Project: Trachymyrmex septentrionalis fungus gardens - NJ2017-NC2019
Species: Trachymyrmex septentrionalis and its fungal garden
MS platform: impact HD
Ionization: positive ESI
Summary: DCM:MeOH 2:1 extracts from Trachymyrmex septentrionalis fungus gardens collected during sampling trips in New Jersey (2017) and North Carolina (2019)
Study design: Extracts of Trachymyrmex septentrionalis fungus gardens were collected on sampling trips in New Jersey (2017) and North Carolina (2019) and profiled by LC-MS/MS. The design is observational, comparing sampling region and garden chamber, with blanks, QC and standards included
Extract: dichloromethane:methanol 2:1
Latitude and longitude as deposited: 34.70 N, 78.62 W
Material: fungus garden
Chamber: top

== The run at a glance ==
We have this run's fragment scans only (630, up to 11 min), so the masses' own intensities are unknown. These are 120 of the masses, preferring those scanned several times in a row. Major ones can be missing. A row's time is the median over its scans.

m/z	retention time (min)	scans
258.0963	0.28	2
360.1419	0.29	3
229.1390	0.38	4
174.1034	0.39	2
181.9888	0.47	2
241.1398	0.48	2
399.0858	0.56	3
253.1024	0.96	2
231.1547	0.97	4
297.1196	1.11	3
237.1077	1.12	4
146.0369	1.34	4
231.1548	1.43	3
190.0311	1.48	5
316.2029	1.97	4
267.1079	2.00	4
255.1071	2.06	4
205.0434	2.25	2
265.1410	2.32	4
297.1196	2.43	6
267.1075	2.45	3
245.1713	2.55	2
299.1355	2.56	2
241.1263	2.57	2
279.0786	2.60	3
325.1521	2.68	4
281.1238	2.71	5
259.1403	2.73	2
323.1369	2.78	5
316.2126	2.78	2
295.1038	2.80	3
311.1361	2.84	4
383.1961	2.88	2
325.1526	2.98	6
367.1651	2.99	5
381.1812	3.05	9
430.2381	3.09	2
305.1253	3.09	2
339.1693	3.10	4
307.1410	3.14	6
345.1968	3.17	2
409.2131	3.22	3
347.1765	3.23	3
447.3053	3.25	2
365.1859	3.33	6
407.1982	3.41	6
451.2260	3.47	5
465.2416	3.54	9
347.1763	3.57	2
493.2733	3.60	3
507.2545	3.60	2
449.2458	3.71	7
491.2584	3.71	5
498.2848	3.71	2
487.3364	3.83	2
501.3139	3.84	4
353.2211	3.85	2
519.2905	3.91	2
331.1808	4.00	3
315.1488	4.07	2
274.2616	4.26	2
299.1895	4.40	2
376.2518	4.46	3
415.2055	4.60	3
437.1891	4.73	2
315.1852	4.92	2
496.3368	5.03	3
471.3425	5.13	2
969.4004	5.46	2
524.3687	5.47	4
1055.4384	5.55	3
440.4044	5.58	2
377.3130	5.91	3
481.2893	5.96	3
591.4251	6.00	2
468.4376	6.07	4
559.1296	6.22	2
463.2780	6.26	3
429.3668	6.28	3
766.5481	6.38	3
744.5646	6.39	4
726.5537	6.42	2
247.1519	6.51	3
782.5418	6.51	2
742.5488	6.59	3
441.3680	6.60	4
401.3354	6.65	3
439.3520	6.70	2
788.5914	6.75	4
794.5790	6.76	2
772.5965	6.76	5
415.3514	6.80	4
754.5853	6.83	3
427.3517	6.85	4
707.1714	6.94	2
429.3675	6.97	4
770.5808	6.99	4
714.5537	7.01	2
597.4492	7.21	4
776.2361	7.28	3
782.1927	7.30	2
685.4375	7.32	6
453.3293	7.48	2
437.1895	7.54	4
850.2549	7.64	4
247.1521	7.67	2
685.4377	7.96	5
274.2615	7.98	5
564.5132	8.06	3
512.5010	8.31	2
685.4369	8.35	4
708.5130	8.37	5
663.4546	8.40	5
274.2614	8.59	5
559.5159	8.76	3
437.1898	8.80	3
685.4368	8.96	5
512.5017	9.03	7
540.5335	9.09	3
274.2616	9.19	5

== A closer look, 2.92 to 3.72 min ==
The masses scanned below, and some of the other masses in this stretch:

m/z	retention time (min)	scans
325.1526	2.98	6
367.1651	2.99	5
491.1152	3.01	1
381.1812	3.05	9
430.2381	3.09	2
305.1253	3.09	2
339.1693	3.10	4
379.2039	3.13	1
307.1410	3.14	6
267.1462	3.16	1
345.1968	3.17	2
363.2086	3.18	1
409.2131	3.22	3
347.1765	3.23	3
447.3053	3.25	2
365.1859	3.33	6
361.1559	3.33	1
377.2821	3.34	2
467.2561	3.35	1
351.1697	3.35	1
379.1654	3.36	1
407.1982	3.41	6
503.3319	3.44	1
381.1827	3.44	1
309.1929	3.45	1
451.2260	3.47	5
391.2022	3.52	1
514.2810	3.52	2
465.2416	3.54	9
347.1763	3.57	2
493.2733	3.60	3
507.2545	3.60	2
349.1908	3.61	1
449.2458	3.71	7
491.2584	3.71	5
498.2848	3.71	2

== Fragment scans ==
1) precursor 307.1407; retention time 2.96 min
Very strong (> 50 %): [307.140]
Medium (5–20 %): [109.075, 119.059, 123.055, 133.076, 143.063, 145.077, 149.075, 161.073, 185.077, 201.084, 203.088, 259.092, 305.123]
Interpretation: Ion formula probably C14H19N4O4+.

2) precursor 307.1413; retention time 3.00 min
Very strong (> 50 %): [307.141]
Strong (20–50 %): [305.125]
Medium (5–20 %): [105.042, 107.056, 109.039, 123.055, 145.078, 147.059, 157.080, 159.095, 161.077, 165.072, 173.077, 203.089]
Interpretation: Formula: undetermined. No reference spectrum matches.

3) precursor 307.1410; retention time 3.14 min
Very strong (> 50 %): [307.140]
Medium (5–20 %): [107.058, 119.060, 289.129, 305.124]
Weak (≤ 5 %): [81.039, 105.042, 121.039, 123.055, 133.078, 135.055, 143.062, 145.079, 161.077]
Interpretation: Neutral losses: H2O to 289.129. Fragments with one fitting formula: 123.055 C6H7N2O+, 121.039 C6H5N2O+. Formula: undetermined. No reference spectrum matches.

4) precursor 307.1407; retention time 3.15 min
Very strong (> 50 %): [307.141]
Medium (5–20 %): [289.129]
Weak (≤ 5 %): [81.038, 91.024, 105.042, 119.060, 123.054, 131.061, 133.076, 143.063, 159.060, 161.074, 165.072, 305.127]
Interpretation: Neutral losses: H2O to 289.129. Fragments with one fitting formula: 119.060 C7H7N2+. Formula: undetermined. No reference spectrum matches.

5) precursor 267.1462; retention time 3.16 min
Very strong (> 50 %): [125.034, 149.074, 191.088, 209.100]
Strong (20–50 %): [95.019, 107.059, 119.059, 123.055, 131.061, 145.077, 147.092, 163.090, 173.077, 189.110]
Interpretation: Fragments with one fitting formula: 125.034 C5H5N2O2+, 123.055 C6H7N2O+. Formula: undetermined. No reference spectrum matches.

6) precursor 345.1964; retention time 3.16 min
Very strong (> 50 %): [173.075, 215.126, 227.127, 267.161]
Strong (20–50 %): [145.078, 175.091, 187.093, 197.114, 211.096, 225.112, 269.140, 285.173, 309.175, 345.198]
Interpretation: Neutral losses: 2 H2O to 309.175. Formula: undetermined. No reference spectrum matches.

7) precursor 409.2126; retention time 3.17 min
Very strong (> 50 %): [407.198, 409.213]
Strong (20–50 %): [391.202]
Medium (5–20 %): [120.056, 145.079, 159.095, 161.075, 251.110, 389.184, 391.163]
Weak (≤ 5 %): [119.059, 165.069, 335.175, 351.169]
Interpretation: Ion formula probably C24H29N2O4+. This scan alone may not settle the call.

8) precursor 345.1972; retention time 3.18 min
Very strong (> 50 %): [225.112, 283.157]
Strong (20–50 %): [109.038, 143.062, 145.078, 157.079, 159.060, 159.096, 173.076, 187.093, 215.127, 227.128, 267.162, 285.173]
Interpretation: Formula: undetermined. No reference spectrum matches.

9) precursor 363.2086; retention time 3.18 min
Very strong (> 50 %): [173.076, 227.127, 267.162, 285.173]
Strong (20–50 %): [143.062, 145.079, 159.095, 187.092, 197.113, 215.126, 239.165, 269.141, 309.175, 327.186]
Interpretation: Neutral losses: 2 H2O to 327.186, 3 H2O to 309.175. Formula: undetermined. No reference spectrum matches.

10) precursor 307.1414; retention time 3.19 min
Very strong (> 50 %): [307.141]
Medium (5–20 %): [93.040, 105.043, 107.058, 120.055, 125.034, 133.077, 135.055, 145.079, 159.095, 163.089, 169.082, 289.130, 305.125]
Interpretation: Neutral losses: H2O to 289.130. Fragments with one fitting formula: 125.034 C5H5N2O2+. Formula: undetermined. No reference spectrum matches.

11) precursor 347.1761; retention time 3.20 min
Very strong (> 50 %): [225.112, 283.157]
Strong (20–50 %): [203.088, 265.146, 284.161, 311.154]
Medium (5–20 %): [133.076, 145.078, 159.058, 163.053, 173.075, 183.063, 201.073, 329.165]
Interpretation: Ion formula probably C22H23N2O2+. Another ion of the same compound would help confirm this.

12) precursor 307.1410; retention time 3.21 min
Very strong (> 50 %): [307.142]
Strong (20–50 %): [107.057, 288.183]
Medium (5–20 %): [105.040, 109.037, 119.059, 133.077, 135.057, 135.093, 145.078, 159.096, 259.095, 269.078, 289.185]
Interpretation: Formula: undetermined. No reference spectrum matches.

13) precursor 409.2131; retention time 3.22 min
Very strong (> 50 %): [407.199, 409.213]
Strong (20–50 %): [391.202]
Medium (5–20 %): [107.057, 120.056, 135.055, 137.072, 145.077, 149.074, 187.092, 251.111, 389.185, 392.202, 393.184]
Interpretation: Ion formula probably C24H29N2O4+.

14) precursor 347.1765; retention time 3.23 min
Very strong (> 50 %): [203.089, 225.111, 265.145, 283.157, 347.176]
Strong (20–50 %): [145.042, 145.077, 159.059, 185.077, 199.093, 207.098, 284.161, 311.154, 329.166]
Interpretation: Ion formula probably C22H23N2O2+. Another ion of the same compound would help confirm this. Much of the strong signal is not assigned to this ion.

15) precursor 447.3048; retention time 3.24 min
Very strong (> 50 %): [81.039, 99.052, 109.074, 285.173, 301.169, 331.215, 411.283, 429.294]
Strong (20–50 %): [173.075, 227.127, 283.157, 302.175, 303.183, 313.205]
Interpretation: Neutral losses: H2O to 429.294, 2 H2O to 411.283. Formula: undetermined. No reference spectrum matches.

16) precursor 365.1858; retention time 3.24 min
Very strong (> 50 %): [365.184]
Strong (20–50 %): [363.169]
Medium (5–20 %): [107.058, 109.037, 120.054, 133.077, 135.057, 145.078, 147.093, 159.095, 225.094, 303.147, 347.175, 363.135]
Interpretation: Ion formula C22H25N2O3+; adduct and structure open. This scan alone may not settle the call.

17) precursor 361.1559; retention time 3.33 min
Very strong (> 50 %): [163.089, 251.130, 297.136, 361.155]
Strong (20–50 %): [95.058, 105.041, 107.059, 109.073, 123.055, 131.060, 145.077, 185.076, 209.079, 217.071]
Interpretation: C19H22FN2O4+; most likely C19H21FN2O4 as [M+H]+. No structure assigned. This scan alone may not settle the call. Estimated probability 0.73.
Ranked candidates for C19H21FN2O4 [M+H]+: nadifloxacin, CC1CCc2c(N3CCC(O)CC3)c(F)cc3c(=O)c(C(=O)O)cn1c23, p=0.25 | CC1C(=O)Cc2c(N3CCC(O)CC3)c(F)cc3c2N1C=CC3C(=O)O, p=0.05 | not listed, p=0.70
Peaks: m/z 361.155 C19H22FN2O4+ (precursor) | m/z 297.136 C18H19NO3+• | m/z 251.130 C17H17NO+• | m/z 185.076 C13H10F+ | m/z 145.077 C6H10FN2O+ | m/z 131.060 C8H7N2+ | m/z 123.055 C6H7N2O+

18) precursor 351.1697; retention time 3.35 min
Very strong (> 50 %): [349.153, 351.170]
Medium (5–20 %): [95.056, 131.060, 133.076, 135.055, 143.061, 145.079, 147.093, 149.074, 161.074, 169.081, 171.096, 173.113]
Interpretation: Fragments with one fitting formula: 133.076 C8H9N2+, 131.060 C8H7N2+. Formula: undetermined. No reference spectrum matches.

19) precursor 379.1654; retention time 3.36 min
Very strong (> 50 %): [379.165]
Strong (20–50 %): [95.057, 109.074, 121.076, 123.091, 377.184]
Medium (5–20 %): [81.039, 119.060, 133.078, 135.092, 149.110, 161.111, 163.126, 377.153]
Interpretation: Fragments with one fitting formula: 135.092 C8H11N2+, 121.076 C7H9N2+, 119.060 C7H7N2+. Formula: undetermined. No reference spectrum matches.

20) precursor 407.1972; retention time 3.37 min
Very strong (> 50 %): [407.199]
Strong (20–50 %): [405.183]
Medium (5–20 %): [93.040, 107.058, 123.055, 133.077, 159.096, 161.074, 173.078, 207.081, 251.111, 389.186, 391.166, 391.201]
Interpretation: Ion formula probably C24H27N2O4+. Another ion of the same compound would help confirm this.

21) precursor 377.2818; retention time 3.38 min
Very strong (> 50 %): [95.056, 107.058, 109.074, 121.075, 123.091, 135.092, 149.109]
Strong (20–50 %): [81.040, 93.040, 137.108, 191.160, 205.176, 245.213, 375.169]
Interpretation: Formula: undetermined. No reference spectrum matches.

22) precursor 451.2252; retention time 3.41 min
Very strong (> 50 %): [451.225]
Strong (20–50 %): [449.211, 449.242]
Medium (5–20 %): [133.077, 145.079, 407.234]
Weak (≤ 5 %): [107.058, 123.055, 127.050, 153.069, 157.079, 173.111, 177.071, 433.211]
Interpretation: Neutral losses: CO2 to 407.234. Fragments with one fitting formula: 127.050 C5H7N2O2+, 123.055 C6H7N2O+. Formula: undetermined. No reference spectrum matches.

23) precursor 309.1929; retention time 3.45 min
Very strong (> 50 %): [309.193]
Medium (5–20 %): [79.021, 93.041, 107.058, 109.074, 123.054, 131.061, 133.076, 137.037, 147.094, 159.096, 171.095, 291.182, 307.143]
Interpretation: Neutral losses: H2O to 291.182. Fragments with one fitting formula: 133.076 C8H9N2+. Formula: undetermined. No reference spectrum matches.

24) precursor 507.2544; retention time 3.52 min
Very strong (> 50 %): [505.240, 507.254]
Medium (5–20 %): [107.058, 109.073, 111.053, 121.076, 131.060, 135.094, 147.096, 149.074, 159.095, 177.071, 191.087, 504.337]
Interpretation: Fragments with one fitting formula: 131.060 C8H7N2+, 121.076 C7H9N2+. Formula: undetermined. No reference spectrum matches.

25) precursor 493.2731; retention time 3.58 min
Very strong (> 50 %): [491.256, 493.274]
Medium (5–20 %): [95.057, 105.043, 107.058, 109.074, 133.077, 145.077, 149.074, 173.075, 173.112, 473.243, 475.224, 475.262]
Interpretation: Neutral losses: H2O to 475.262. Formula: undetermined. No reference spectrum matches.

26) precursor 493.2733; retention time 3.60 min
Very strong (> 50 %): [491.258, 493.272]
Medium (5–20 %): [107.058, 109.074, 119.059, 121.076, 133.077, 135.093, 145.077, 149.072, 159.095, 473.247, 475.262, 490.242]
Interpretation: Neutral losses: H2O to 475.262. Fragments with one fitting formula: 121.076 C7H9N2+. Formula: undetermined. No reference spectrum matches.

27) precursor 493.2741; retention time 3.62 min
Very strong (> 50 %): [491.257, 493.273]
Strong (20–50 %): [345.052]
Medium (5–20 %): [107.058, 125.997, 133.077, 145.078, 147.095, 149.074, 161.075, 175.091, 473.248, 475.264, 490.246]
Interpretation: Formula: undetermined. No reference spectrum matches.

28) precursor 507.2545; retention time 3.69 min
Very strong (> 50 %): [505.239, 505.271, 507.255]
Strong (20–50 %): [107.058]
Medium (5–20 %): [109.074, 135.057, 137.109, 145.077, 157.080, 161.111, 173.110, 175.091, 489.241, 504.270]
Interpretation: Formula: undetermined. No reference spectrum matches.

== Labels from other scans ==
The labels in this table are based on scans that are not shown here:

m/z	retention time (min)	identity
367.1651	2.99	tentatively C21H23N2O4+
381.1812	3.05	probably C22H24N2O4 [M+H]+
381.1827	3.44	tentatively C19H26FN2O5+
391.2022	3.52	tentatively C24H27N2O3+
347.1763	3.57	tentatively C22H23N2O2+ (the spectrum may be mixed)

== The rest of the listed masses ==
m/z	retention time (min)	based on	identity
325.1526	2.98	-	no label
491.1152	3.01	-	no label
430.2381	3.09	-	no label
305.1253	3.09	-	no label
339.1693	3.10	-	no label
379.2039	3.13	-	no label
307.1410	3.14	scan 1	tentatively C14H19N4O4+
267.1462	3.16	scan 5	no label
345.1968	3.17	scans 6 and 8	no label
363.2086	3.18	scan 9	no label
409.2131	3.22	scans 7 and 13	tentatively C24H29N2O4+
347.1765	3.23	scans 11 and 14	tentatively C22H23N2O2+
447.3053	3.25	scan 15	no label
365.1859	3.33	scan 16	probably C22H25N2O3+
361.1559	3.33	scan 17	probably C19H21FN2O4 [M+H]+
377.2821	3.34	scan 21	no label
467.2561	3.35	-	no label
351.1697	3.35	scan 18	no label
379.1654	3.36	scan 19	no label
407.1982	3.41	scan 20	tentatively C24H27N2O4+
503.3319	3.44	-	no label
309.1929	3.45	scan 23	no label
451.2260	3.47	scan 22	no label
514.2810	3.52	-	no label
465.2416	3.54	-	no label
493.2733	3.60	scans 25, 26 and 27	no label
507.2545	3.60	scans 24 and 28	no label
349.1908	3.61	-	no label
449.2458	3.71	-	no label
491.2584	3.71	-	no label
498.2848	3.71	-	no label